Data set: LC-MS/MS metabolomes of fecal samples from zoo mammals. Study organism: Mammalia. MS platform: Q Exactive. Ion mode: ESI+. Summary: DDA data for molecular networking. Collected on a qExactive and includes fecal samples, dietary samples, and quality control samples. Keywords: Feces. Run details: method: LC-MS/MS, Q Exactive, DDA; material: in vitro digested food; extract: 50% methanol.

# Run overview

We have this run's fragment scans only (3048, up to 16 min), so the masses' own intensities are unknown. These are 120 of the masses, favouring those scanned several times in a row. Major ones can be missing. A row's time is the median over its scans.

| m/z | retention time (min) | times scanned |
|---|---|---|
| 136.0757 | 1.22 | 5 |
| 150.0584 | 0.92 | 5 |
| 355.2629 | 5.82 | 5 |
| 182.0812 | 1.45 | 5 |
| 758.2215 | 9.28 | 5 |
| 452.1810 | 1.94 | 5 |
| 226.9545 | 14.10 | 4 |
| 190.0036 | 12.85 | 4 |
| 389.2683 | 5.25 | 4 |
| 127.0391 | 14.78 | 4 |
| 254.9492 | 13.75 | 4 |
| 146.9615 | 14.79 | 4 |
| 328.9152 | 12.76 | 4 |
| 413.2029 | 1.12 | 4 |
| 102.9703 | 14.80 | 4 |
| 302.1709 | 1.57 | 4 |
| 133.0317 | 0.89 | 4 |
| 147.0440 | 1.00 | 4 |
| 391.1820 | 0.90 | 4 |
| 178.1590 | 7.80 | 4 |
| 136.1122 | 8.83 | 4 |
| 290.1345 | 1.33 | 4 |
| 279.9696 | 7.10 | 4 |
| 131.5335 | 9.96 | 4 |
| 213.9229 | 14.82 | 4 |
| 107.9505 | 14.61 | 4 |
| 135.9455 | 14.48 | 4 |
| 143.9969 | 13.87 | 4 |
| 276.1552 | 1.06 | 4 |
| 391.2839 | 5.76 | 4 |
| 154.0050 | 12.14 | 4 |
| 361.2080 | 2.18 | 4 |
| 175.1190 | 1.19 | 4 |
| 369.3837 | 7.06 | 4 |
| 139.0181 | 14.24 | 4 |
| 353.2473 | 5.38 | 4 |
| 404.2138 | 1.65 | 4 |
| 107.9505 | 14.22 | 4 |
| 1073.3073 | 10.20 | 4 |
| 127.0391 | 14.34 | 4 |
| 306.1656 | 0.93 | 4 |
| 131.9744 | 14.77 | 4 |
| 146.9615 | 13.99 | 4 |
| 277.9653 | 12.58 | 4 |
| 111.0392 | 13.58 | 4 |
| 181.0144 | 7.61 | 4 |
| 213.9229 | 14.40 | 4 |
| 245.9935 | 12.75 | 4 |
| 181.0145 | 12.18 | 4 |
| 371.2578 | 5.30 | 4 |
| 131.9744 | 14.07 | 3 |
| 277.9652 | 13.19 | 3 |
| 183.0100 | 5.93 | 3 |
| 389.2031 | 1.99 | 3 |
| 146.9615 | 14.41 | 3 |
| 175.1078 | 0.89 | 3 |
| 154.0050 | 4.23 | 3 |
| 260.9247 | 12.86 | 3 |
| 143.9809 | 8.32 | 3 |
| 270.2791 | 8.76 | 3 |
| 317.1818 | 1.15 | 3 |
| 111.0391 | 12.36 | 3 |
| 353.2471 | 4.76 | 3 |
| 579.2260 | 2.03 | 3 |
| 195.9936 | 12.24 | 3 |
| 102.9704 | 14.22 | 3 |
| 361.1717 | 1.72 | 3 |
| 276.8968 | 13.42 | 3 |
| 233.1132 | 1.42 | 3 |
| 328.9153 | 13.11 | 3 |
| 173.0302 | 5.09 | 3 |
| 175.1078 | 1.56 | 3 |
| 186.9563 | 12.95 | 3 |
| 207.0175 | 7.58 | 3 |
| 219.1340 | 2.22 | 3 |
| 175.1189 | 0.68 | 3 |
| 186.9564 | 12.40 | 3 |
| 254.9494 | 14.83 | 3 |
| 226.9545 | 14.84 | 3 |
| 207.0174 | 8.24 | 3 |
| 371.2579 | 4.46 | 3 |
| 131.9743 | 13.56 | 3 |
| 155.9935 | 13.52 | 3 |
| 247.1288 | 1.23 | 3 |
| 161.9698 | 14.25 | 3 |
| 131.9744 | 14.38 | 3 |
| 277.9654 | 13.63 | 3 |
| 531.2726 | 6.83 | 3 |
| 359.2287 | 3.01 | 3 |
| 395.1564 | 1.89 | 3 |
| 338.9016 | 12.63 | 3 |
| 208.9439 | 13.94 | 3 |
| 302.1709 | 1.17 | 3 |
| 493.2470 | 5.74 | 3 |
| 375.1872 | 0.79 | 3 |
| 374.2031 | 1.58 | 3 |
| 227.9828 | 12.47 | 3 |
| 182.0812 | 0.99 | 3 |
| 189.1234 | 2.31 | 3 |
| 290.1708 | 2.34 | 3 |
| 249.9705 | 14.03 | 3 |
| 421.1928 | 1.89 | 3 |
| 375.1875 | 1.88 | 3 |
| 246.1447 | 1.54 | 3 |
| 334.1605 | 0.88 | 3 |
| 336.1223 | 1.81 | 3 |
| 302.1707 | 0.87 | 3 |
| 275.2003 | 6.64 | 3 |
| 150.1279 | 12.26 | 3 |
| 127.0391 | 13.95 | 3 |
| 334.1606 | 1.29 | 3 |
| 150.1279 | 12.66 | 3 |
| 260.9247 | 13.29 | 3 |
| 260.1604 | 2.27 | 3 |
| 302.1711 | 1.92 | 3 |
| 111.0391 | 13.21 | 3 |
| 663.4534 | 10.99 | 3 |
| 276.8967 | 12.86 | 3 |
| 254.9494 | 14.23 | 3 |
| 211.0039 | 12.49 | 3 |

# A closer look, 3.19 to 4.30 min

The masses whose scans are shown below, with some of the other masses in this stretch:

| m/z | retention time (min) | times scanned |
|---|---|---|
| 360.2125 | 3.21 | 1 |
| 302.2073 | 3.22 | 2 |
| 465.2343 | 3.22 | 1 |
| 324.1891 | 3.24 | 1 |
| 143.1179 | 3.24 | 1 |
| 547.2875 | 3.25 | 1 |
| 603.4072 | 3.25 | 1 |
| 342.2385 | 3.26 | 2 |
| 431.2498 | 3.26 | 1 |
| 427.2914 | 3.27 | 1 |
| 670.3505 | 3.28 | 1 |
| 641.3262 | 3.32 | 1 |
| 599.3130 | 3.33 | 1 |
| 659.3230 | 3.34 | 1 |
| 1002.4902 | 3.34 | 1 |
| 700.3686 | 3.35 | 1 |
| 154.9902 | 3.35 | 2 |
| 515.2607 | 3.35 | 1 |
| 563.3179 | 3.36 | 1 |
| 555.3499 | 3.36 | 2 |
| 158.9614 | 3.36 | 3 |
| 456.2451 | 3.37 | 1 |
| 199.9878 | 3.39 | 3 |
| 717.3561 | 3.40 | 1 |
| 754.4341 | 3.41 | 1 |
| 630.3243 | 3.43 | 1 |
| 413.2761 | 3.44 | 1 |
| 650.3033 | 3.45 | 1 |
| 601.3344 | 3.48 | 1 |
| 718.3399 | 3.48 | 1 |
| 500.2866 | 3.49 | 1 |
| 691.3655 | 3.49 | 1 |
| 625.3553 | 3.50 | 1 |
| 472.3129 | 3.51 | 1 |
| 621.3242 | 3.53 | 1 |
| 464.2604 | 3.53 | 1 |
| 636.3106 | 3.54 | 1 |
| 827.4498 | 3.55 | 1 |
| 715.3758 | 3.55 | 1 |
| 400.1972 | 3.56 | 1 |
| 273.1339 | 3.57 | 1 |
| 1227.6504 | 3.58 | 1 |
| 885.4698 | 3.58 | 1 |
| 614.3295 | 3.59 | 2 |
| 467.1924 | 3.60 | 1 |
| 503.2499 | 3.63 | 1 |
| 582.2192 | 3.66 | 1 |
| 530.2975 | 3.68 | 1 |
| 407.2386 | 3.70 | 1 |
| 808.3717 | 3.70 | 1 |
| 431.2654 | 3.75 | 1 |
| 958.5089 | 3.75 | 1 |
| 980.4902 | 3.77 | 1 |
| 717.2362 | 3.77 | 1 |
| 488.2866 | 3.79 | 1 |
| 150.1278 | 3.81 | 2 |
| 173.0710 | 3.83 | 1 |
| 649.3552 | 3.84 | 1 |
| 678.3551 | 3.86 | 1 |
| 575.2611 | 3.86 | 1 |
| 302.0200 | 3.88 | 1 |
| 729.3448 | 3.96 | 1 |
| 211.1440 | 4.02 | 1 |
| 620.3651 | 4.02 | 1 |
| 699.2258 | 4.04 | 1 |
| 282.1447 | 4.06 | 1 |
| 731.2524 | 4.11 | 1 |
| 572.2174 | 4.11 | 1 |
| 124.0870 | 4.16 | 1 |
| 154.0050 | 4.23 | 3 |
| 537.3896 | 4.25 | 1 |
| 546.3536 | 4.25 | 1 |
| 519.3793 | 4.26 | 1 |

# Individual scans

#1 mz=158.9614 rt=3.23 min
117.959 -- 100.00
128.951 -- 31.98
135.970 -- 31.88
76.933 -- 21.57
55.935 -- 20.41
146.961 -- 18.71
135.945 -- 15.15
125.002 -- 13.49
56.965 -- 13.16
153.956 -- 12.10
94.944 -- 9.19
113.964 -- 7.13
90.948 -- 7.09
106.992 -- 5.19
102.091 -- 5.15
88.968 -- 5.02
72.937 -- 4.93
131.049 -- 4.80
Reads as salt cluster ion.

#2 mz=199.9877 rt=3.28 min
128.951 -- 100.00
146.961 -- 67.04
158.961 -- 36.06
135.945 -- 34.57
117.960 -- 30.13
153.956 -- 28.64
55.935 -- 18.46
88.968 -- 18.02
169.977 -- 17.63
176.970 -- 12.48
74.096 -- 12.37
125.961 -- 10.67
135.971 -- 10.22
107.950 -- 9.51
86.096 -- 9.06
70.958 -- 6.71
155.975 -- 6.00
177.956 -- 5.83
Reads as inorganic or metal-containing ion.

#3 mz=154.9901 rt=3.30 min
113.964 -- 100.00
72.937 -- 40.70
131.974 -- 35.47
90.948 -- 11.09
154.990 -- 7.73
Reads as inorganic or metal-containing ion.

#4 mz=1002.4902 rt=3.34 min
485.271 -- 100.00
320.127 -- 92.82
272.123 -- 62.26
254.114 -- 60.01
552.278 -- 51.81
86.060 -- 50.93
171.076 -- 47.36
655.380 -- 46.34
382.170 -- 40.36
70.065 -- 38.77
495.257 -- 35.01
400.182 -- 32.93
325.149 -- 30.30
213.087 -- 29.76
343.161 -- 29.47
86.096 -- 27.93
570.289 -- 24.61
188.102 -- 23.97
No annotation.

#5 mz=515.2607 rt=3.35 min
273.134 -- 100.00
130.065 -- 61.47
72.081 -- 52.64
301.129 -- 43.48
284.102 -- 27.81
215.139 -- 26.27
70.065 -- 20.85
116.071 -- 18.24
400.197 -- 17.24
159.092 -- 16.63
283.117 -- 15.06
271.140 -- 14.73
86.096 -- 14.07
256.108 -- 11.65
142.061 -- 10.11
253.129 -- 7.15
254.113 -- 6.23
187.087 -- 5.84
Likely formula C25H34N6O6 ([M+H]+, ion C25H35N6O6+).
Chance of each structure for C25H34N6O6 [M+H]+:
  CC(C)C(NC(=O)C(Cc1c[nH]c2ccccc12)NC(=O)C(N)CC(N)=O)C(=O)N1CCCC1C(=O)O (in silico) 0.23
  none of these 0.77
Peaks:
  m/z 70.065 C4H8N+
  m/z 72.081 C4H10N+
  m/z 86.096 C5H12N+
  m/z 116.071 C5H10NO2+
  m/z 130.065 C9H8N+
  m/z 142.061 C5H8N3O2+
  m/z 159.092 C10H11N2+
  m/z 187.087 C11H11N2O+
  m/z 215.139 C10H19N2O3+
  m/z 253.129 C11H17N4O3+
  m/z 254.113 C11H16N3O4+
  m/z 256.108 C14H14N3O2+
  m/z 271.140 C11H19N4O4+
  m/z 273.134 C14H17N4O2+
  m/z 283.117 C14H19O6+
  m/z 284.102 C15H14N3O3+
  m/z 301.129 C15H17N4O3+
  m/z 400.197 C20H26N5O4+

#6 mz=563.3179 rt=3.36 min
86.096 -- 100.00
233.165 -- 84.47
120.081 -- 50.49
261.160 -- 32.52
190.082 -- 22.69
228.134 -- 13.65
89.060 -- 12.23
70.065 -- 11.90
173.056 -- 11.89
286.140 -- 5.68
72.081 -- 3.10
Best ion formula, uncertain: C27H43N6O7+.
Peaks:
  m/z 70.065 C4H8N+
  m/z 86.096 C5H12N+
  m/z 120.081 C8H10N+
  m/z 190.082 C6H12N3O4+
  m/z 228.134 C10H18N3O3+
  m/z 233.165 C14H21N2O+
  m/z 261.160 C15H21N2O2+
  m/z 286.140 C12H20N3O5+

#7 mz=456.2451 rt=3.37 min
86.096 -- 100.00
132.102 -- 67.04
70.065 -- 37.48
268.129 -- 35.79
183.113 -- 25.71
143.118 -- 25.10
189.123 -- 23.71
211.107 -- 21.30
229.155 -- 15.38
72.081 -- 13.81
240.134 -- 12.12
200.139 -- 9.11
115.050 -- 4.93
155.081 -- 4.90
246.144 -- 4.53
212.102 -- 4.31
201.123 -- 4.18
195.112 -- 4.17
Ion formula C20H34N5O7+; adduct and structure open.
Peaks:
  m/z 70.065 C4H8N+
  m/z 72.081 C4H10N+
  m/z 86.096 C5H12N+
  m/z 115.050 C4H7N2O2+
  m/z 132.102 C6H14NO2+
  m/z 143.118 C7H15N2O+
  m/z 155.081 C7H11N2O2+
  m/z 183.113 C9H15N2O2+
  m/z 189.123 C8H17N2O3+
  m/z 195.112 C10H15N2O2+
  m/z 200.139 C9H18N3O2+
  m/z 201.123 C9H17N2O3+
  m/z 211.107 C10H15N2O3+
  m/z 212.102 C9H14N3O3+
  m/z 229.155 C11H21N2O3+
  m/z 240.134 C11H18N3O3+
  m/z 246.144 C10H20N3O4+
  m/z 268.129 C12H18N3O4+

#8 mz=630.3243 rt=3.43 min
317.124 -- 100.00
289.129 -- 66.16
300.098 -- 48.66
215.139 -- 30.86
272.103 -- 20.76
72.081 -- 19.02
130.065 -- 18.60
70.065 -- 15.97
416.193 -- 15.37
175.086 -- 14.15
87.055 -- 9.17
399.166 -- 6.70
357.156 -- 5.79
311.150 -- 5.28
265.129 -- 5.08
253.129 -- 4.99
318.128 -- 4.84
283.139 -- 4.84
Likely formula C30H43N7O8 ([M+H]+, ion C30H44N7O8+).
Peaks:
  m/z 70.065 C4H8N+
  m/z 72.081 C4H10N+
  m/z 87.055 C3H7N2O+
  m/z 130.065 C9H8N+
  m/z 175.086 C10H11N2O+
  m/z 215.139 C10H19N2O3+
  m/z 265.129 C12H17N4O3+
  m/z 272.103 C14H14N3O3+
  m/z 300.098 C15H14N3O4+
  m/z 357.156 C18H21N4O4+
  m/z 399.166 C20H23N4O5+
  m/z 416.193 C20H26N5O5+

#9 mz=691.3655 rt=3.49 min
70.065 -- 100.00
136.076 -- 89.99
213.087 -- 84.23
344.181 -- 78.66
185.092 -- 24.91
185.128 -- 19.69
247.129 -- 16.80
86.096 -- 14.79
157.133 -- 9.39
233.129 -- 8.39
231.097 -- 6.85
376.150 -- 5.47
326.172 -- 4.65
Best ion formula, uncertain: C33H51N6O10+.
Chance of each structure for C33H50N6O10 [M+H]+:
  CCC(C)C(NC(=O)C(C)N)C(=O)NC(Cc1ccc(O)cc1)C(=O)N1CCCC1C(=O)NC(C(=O)NC(CC(=O)O)C(=O)O)C(C)CC (in silico) 0.12
  none of these 0.88
Peaks:
  m/z 70.065 C4H8N+
  m/z 86.096 C5H12N+
  m/z 136.076 C8H10NO+
  m/z 157.133 C8H17N2O+
  m/z 185.092 C8H13N2O3+
  m/z 185.128 C9H17N2O2+
  m/z 213.087 C9H13N2O4+
  m/z 231.097 C9H15N2O5+
  m/z 233.129 C13H17N2O2+
  m/z 247.129 C10H19N2O5+
  m/z 344.181 C15H26N3O6+
  m/z 376.150 C18H22N3O6+

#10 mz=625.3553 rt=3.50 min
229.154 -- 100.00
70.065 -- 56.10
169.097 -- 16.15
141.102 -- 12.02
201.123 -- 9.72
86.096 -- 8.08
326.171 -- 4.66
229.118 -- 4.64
Best ion formula, uncertain: C29H49N6O9+. This ion alone may not settle the call.
Peaks:
  m/z 70.065 C4H8N+
  m/z 86.096 C5H12N+
  m/z 141.102 C7H13N2O+
  m/z 169.097 C8H13N2O2+
  m/z 201.123 C9H17N2O3+
  m/z 229.118 C10H17N2O4+
  m/z 229.154 C11H21N2O3+
  m/z 326.171 C15H24N3O5+

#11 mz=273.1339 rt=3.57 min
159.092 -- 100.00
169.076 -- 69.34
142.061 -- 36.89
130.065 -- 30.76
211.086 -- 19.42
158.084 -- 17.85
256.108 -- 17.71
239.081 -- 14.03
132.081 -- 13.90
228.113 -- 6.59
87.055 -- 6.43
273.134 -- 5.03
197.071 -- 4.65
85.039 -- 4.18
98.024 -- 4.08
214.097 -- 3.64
Best ion formula, uncertain: C14H17N4O2+. Possibly formed in the source.
Peaks:
  m/z 85.039 C3H5N2O+
  m/z 87.055 C3H7N2O+
  m/z 98.024 C4H4NO2+
  m/z 130.065 C9H8N+
  m/z 132.081 C9H10N+
  m/z 142.061 C5H8N3O2+
  m/z 158.084 C10H10N2+•
  m/z 159.092 C10H11N2+
  m/z 169.076 C11H9N2+
  m/z 197.071 C12H9N2O+ (C2H8N2O lost)
  m/z 211.086 C13H11N2O+ (CH6N2O lost)
  m/z 228.113 C13H14N3O+ (CH3NO lost)
  m/z 256.108 C14H14N3O2+ (NH3 lost)
  m/z 273.134 C14H17N4O2+ (precursor)

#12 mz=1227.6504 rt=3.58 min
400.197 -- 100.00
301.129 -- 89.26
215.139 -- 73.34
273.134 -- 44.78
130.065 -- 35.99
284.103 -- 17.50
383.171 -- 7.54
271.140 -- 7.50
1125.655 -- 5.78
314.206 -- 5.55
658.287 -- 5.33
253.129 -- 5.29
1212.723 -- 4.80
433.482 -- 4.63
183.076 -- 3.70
Likely formula C30H43N7O7 ([2M+H]+, ion C60H87N14O14+). This ion alone may not settle the call.
Peaks:
  m/z 130.065 C9H8N+
  m/z 215.139 C10H19N2O3+
  m/z 271.140 C11H19N4O4+
  m/z 273.134 C14H17N4O2+
  m/z 284.103 C15H14N3O3+
  m/z 301.129 C15H17N4O3+
  m/z 1125.655 C57H85N14O10+

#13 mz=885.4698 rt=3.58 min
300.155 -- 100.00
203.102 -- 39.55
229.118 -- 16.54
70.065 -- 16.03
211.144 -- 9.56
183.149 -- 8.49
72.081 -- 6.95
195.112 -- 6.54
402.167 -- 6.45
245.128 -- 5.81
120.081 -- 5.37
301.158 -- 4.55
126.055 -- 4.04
Not annotated.

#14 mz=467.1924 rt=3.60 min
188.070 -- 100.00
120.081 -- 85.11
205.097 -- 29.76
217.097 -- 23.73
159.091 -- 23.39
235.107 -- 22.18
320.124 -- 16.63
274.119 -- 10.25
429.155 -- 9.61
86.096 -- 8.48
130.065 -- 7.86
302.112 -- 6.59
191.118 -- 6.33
[M+H]+ of C24H26N4O6; a weak lead is NC(CC(=O)O)C(=O)NC(Cc1ccccc1)C(=O)NC(Cc1c[nH]c2ccccc12)C(=O)O or something close to it.
Chance of each structure for C24H26N4O6 [M+H]+:
  NC(CC(=O)O)C(=O)NC(Cc1ccccc1)C(=O)NC(Cc1c[nH]c2ccccc12)C(=O)O 0.39
  NC(Cc1ccccc1)C(=O)NC(CC(=O)O)C(=O)NC(Cc1c[nH]c2ccccc12)C(=O)O 0.15
  none of these 0.46
Peaks:
  m/z 86.096 C5H12N+
  m/z 120.081 C8H10N+
  m/z 130.065 C9H8N+
  m/z 159.091 C10H11N2+
  m/z 188.070 C11H10NO2+
  m/z 191.118 C11H15N2O+
  m/z 205.097 C11H13N2O2+
  m/z 217.097 C12H13N2O2+
  m/z 235.107 C12H15N2O3+
  m/z 274.119 C14H16N3O3+
  m/z 320.124 C15H18N3O5+

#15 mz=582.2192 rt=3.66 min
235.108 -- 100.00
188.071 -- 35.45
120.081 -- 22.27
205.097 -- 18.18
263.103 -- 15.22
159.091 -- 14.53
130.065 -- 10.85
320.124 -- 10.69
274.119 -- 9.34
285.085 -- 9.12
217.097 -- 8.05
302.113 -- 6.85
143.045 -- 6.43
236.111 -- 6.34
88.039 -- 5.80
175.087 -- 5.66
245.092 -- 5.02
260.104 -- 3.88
Likely formula C28H31N5O9 ([M+H]+, ion C28H32N5O9+).
Chance of each structure for C28H31N5O9 [M+H]+:
  NC(CC(=O)O)C(=O)NC(Cc1ccccc1)C(=O)NC(CC(=O)O)C(=O)NC(Cc1c[nH]c2ccccc12)C(=O)O (in silico) 0.23
  none of these 0.77
Peaks:
  m/z 88.039 C3H6NO2+
  m/z 120.081 C8H10N+
  m/z 130.065 C9H8N+
  m/z 143.045 C5H7N2O3+
  m/z 159.091 C10H11N2+
  m/z 175.087 C10H11N2O+
  m/z 188.071 C11H10NO2+
  m/z 205.097 C11H13N2O2+
  m/z 217.097 C12H13N2O2+
  m/z 235.108 C12H15N2O3+
  m/z 245.092 C13H13N2O3+
  m/z 263.103 C13H15N2O4+
  m/z 274.119 C14H16N3O3+
  m/z 302.113 C15H16N3O4+
  m/z 320.124 C15H18N3O5+

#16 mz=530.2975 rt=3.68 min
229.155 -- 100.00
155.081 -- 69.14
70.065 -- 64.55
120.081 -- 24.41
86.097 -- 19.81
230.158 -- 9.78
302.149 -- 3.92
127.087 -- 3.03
Likely formula C27H39N5O6 ([M+H]+, ion C27H40N5O6+). Likely class: Polypeptides.
Chance of each structure for C27H39N5O6 [M+H]+:
  CCC(C)C(NC(=O)C1CCCN1C(=O)C(Cc1ccccc1)NC(=O)C1CCCN1C(=O)CN)C(=O)O 0.49
  CC(C)CC(NC(=O)C1CCCN1C(=O)C(Cc1ccccc1)NC(=O)C1CCCN1C(=O)CN)C(=O)O 0.21
  none of these 0.30
Peaks:
  m/z 70.065 C4H8N+
  m/z 86.097 C5H12N+
  m/z 120.081 C8H10N+
  m/z 155.081 C7H11N2O2+
  m/z 229.155 C11H21N2O3+

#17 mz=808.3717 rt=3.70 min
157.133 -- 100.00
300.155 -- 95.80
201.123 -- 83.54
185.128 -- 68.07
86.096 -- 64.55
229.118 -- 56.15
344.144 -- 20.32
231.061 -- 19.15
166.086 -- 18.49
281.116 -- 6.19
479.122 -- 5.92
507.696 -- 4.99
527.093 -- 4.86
Unassigned.

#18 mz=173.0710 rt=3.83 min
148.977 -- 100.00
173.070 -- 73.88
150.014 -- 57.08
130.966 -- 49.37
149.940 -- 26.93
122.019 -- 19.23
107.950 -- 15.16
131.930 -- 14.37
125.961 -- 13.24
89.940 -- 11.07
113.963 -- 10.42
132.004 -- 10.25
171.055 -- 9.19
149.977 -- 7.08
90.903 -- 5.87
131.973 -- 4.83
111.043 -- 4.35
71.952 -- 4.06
Best ion formula, uncertain: C10H9N2O+. This spectrum alone may not be enough to confirm it. Some main peaks are unassigned, so the spectrum may be mixed.

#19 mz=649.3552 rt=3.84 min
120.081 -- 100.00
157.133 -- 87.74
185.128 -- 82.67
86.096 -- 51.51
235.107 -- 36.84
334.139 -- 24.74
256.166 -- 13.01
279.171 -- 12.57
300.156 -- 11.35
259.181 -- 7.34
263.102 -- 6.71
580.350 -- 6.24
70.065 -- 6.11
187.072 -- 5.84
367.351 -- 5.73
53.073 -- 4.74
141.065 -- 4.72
Likely formula C31H48N6O9 ([M+H]+, ion C31H49N6O9+).
Peaks:
  m/z 70.065 C4H8N+
  m/z 86.096 C5H12N+
  m/z 120.081 C8H10N+
  m/z 141.065 C6H9N2O2+
  m/z 157.133 C8H17N2O+
  m/z 185.128 C9H17N2O2+
  m/z 235.107 C12H15N2O3+
  m/z 256.166 C12H22N3O3+
  m/z 259.181 C16H23N2O+
  m/z 263.102 C13H15N2O4+
  m/z 279.171 C15H23N2O3+
  m/z 334.139 C16H20N3O5+

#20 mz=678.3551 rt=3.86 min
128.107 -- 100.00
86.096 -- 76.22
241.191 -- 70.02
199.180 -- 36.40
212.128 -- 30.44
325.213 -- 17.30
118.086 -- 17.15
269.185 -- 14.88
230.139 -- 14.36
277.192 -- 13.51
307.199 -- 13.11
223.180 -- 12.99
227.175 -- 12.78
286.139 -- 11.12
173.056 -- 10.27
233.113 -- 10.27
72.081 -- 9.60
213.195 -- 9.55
Likely formula C29H51N5O13 ([M+H]+, ion C29H52N5O13+).
Peaks:
  m/z 72.081 C4H10N+
  m/z 86.096 C5H12N+
  m/z 118.086 C5H12NO2+
  m/z 128.107 C7H14NO+
  m/z 173.056 C6H9N2O4+
  m/z 199.180 C11H23N2O+
  m/z 212.128 C11H18NO3+
  m/z 213.195 C12H25N2O+
  m/z 223.180 C13H23N2O+
  m/z 227.175 C12H23N2O2+
  m/z 233.113 C9H17N2O5+
  m/z 241.191 C13H25N2O2+
  m/z 269.185 C14H25N2O3+
  m/z 277.192 C16H25N2O2+
  m/z 286.139 C12H20N3O5+
  m/z 325.213 C17H29N2O4+

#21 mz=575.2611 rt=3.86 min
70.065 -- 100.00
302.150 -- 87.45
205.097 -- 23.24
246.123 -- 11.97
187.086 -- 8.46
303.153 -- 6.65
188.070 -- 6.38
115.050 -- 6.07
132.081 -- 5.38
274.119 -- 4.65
Ion formula C30H35N6O6+; adduct and structure open.
Peaks:
  m/z 70.065 C4H8N+
  m/z 115.050 C4H7N2O2+
  m/z 132.081 C9H10N+
  m/z 187.086 C11H11N2O+
  m/z 188.070 C11H10NO2+
  m/z 205.097 C11H13N2O2+
  m/z 246.123 C13H16N3O2+
  m/z 274.119 C14H16N3O3+
  m/z 302.150 C16H20N3O3+

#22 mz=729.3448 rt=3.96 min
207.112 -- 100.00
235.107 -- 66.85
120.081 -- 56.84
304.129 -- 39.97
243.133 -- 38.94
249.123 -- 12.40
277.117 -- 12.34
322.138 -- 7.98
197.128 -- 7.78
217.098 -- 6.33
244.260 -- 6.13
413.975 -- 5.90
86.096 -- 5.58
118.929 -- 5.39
Best ion formula, uncertain: C35H49N6O11+.
Peaks:
  m/z 86.096 C5H12N+
  m/z 120.081 C8H10N+
  m/z 197.128 C10H17N2O2+
  m/z 207.112 C11H15N2O2+
  m/z 235.107 C12H15N2O3+
  m/z 243.133 C11H19N2O4+
  m/z 249.123 C13H17N2O3+
  m/z 277.117 C12H15N5O3+•
  m/z 304.129 C15H18N3O4+

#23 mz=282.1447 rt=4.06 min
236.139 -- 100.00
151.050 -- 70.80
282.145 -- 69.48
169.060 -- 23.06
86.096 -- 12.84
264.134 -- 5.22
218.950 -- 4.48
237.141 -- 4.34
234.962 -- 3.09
Likely formula C13H19N3O4 ([M+H]+, ion C13H20N3O4+). Likely class: Carboxylic acids and derivatives.
Chance of each structure for C13H19N3O4 [M+H]+:
  CCC(C)C(NC(=O)c1cc(N)cc(N)c1O)C(=O)O (in silico) 0.12
  none of these 0.88
Peaks:
  m/z 86.096 C5H12N+
  m/z 151.050 C7H7N2O2+
  m/z 169.060 C7H9N2O3+
  m/z 236.139 C12H18N3O2+ (CH2O2 lost)
  m/z 264.134 C13H18N3O3+ (H2O lost)
  m/z 282.145 C13H20N3O4+ (precursor)

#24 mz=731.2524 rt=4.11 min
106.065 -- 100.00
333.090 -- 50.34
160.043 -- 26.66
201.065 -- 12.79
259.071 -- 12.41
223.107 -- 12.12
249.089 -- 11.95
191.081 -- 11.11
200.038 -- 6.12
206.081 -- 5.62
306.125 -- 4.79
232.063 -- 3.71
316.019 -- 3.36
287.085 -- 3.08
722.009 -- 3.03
Likely formula C33H42N6O9S2 ([M+H]+, ion C33H43N6O9S2+). Likely class: Carboxylic acids and derivatives.
Chance of each structure for C33H42N6O9S2 [M+H]+:
  COC(=O)C(NC(=O)C(NC(=O)C(NC(=O)C(N)c1ccccc1)C1NC(C(=O)O)C(C)(C)S1)c1ccccc1)C1NC(C(=O)O)C(C)(C)S1 (in silico) 0.15
  none of these 0.85
Peaks:
  m/z 106.065 C7H8N+
  m/z 160.043 C6H10NO2S+
  m/z 191.081 C10H11N2O2+
  m/z 200.038 C8H10NO3S+
  m/z 206.081 C11H12NO3+
  m/z 223.107 C11H15N2O3+
  m/z 306.125 C6H20N5O9+

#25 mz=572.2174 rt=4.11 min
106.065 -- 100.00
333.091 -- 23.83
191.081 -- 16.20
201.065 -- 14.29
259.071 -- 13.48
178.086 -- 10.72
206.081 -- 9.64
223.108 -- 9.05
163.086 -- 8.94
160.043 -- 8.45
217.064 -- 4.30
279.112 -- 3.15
Likely formula C27H33N5O7S ([M+H]+, ion C27H34N5O7S+).
Peaks:
  m/z 106.065 C7H8N+
  m/z 160.043 C6H10NO2S+
  m/z 163.086 C9H11N2O+
  m/z 178.086 C10H12NO2+
  m/z 191.081 C10H11N2O2+
  m/z 206.081 C11H12NO3+
  m/z 223.108 C11H15N2O3+

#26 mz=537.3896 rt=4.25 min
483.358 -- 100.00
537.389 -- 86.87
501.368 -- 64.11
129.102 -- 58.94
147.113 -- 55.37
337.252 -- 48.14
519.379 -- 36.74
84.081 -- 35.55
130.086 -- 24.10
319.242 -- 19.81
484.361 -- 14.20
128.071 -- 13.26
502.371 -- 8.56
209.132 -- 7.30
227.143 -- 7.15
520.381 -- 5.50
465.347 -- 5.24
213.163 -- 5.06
Level 2: Lys-CA | C30H52N2O6 | [M+H]+ | CC(CCC(=O)NC(CCCCN)C(=O)O)C1CCC2C3C(O)CC4CC(O)CCC4(C)C3CC(O)C12C.
Peaks:
  m/z 84.081 C5H10N+
  m/z 128.071 C6H10NO2+
  m/z 129.102 C6H13N2O+
  m/z 130.086 C6H12NO2+ (piece *C(CCCCN)C(=O)O)
  m/z 147.113 C6H15N2O2+ (piece *NC(CCCCN)C(=O)O)
  m/z 209.132 C16H17+
  m/z 213.163 C16H21+
  m/z 227.143 C16H19O+
  m/z 465.347 C30H45N2O2+
  m/z 483.358 C30H47N2O3+ (3 H2O lost)
  m/z 501.368 C30H49N2O4+ (2 H2O lost)
  m/z 519.379 C30H51N2O5+ (H2O lost)
  m/z 537.389 C30H53N2O6+ (precursor)

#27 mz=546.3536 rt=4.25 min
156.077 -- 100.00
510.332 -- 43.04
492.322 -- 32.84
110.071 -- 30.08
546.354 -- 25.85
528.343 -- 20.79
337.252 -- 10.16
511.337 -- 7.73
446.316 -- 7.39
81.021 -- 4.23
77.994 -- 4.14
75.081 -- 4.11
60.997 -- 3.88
Likely formula C30H47N3O6 ([M+H]+, ion C30H48N3O6+).
Chance of each structure for C30H47N3O6 [M+H]+:
  His-CA, CC(CCC(=O)NC(Cc1cnc[nH]1)C(=O)O)C1CCC2C3C(O)CC4CC(O)CCC4(C)C3CC(O)C12C 0.14
  His-bMCA, CC(CCC(=O)NC(Cc1cnc[nH]1)C(=O)O)C1CCC2C3C(O)C(O)C4CC(O)CCC4(C)C3CCC12C (in silico) 0.08
  none of these 0.78
Peaks:
  m/z 75.081 C4H11O+
  m/z 110.071 C5H8N3+
  m/z 156.077 C6H10N3O2+
  m/z 337.252 C24H33O+
  m/z 446.316 C29H40N3O+
  m/z 492.322 C30H42N3O3+ (3 H2O lost)
  m/z 510.332 C30H44N3O4+ (2 H2O lost)
  m/z 528.343 C30H46N3O5+ (H2O lost)
  m/z 546.354 C30H48N3O6+ (precursor)

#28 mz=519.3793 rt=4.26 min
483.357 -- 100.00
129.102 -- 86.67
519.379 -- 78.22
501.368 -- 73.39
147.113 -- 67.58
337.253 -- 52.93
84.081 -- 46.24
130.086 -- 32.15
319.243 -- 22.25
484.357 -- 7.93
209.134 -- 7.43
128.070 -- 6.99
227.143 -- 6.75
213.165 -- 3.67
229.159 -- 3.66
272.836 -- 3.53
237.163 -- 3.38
Appears at about the same time as scan 26, and together they fit one molecule, C30H52N2O6, as [M+H]+ there and [M+H-H2O]+ here. The ion is then C30H51N2O5+.
Peaks:
  m/z 84.081 C5H10N+
  m/z 128.070 C6H10NO2+
  m/z 129.102 C6H13N2O+
  m/z 130.086 C6H12NO2+
  m/z 147.113 C6H15N2O2+
  m/z 227.143 C16H19O+
  m/z 483.357 C30H47N2O3+ (2 H2O lost)
  m/z 501.368 C30H49N2O4+ (H2O lost)
  m/z 519.379 C30H51N2O5+ (precursor)

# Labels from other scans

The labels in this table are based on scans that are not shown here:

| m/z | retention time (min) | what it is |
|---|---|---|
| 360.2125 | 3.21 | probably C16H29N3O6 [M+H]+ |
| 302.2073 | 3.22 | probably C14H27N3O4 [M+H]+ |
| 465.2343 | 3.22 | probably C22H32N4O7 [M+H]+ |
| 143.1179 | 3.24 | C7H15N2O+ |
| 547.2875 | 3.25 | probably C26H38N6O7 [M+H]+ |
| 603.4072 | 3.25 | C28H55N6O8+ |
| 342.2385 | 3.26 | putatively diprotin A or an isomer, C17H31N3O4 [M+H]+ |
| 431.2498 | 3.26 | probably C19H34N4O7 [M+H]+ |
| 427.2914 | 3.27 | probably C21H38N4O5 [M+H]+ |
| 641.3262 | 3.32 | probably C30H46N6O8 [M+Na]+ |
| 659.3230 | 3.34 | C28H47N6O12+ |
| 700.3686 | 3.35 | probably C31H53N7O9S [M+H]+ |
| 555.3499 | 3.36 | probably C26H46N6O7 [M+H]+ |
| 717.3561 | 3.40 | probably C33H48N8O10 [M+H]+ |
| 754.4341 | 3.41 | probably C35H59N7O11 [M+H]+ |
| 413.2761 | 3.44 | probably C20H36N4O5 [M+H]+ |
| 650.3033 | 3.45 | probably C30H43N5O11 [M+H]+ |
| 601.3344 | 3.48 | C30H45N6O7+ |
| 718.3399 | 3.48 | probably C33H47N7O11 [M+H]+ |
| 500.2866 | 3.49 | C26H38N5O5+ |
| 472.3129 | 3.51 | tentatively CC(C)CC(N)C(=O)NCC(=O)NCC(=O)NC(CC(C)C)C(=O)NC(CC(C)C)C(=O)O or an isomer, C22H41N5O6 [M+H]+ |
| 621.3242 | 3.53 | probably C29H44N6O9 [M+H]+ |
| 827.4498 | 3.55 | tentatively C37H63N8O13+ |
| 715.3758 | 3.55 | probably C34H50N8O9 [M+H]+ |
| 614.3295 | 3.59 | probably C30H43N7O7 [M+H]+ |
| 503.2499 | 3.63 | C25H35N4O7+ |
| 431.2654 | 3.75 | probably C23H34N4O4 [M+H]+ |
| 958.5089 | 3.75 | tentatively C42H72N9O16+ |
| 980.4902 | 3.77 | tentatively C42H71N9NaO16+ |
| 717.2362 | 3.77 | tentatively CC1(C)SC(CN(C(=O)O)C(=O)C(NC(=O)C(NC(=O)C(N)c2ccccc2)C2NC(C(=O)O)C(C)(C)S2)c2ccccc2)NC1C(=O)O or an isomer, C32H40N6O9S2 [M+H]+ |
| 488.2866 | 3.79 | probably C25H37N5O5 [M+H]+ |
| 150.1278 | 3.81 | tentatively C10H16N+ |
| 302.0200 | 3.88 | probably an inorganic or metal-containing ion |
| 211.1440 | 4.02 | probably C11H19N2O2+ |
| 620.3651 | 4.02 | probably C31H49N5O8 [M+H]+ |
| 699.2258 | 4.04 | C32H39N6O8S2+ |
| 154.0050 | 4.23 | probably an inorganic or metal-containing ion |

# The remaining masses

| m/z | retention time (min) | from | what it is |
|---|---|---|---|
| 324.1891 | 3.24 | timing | probably [M+Na]+ of the molecule that gives 302.2073 (C14H27N3O4) |
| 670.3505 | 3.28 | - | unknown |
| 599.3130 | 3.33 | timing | probably [M+2Na-H]+ of the molecule that gives 555.3499 (C26H46N6O7) |
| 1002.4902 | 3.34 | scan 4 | unknown |
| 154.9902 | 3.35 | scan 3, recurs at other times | probably an inorganic or metal-containing ion (perhaps background, or a peak's tail) |
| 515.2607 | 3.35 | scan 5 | probably C25H34N6O6 [M+H]+ |
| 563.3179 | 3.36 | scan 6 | tentatively C27H43N6O7+ |
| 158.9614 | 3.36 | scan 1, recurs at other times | probably a salt cluster ion (perhaps background, or a peak's tail) |
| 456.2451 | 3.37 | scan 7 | C20H34N5O7+ |
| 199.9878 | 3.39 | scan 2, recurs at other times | probably an inorganic or metal-containing ion (perhaps background, or a peak's tail) |
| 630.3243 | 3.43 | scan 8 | probably C30H43N7O8 [M+H]+ |
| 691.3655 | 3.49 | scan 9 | tentatively C33H51N6O10+ |
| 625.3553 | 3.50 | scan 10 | tentatively C29H49N6O9+ |
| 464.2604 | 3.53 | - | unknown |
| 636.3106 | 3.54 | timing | probably [M+Na]+ of the molecule that gives 614.3295 (C30H43N7O7) |
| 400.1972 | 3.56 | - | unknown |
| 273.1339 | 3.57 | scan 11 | tentatively C14H17N4O2+ |
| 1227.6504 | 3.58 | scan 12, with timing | probably [2M+H]+ of the molecule that gives 614.3295 (C30H43N7O7) |
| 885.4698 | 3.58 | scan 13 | unknown |
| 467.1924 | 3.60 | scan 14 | tentatively NC(CC(=O)O)C(=O)NC(Cc1ccccc1)C(=O)NC(Cc1c[nH]c2ccccc12)C(=O)O or an isomer, C24H26N4O6 [M+H]+ |
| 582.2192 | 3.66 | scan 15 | probably C28H31N5O9 [M+H]+ |
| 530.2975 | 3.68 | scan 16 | probably C27H39N5O6 [M+H]+ |
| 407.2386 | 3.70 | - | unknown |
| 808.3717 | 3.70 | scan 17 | unknown |
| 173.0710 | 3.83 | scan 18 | tentatively C10H9N2O+ (the spectrum may be mixed) |
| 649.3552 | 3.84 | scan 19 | probably C31H48N6O9 [M+H]+ |
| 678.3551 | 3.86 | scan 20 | probably C29H51N5O13 [M+H]+ |
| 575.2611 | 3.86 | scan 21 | C30H35N6O6+ |
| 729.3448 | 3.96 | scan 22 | tentatively C35H49N6O11+ |
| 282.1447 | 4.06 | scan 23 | probably C13H19N3O4 [M+H]+ |
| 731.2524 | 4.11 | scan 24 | probably C33H42N6O9S2 [M+H]+ |
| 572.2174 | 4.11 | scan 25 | probably C27H33N5O7S [M+H]+ |
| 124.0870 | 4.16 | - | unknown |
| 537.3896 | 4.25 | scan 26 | putatively Lys-CA, C30H52N2O6 [M+H]+ |
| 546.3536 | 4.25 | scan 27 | probably C30H47N3O6 [M+H]+ |
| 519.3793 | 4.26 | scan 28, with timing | probably [M+H-H2O]+ of the molecule that gives 537.3896 (putatively Lys-CA) |

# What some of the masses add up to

- At 3.22 min, 2 masses probably come from one molecule, C14H27N3O4: 302.2073 [M+H]+ and 324.1891 [M+Na]+.
- At 3.36 min, 2 masses probably come from one molecule, C26H46N6O7: 555.3499 [M+H]+ and 599.3130 [M+2Na-H]+.
- At 3.59 min, 3 masses probably come from one molecule, C30H43N7O7: 614.3295 [M+H]+, 636.3106 [M+Na]+ and 1227.6504 [2M+H]+.
- At 4.25 min, 2 masses probably come from one molecule, putatively Lys-CA (C30H52N2O6): 537.3896 [M+H]+ and 519.3793 [M+H-H2O]+.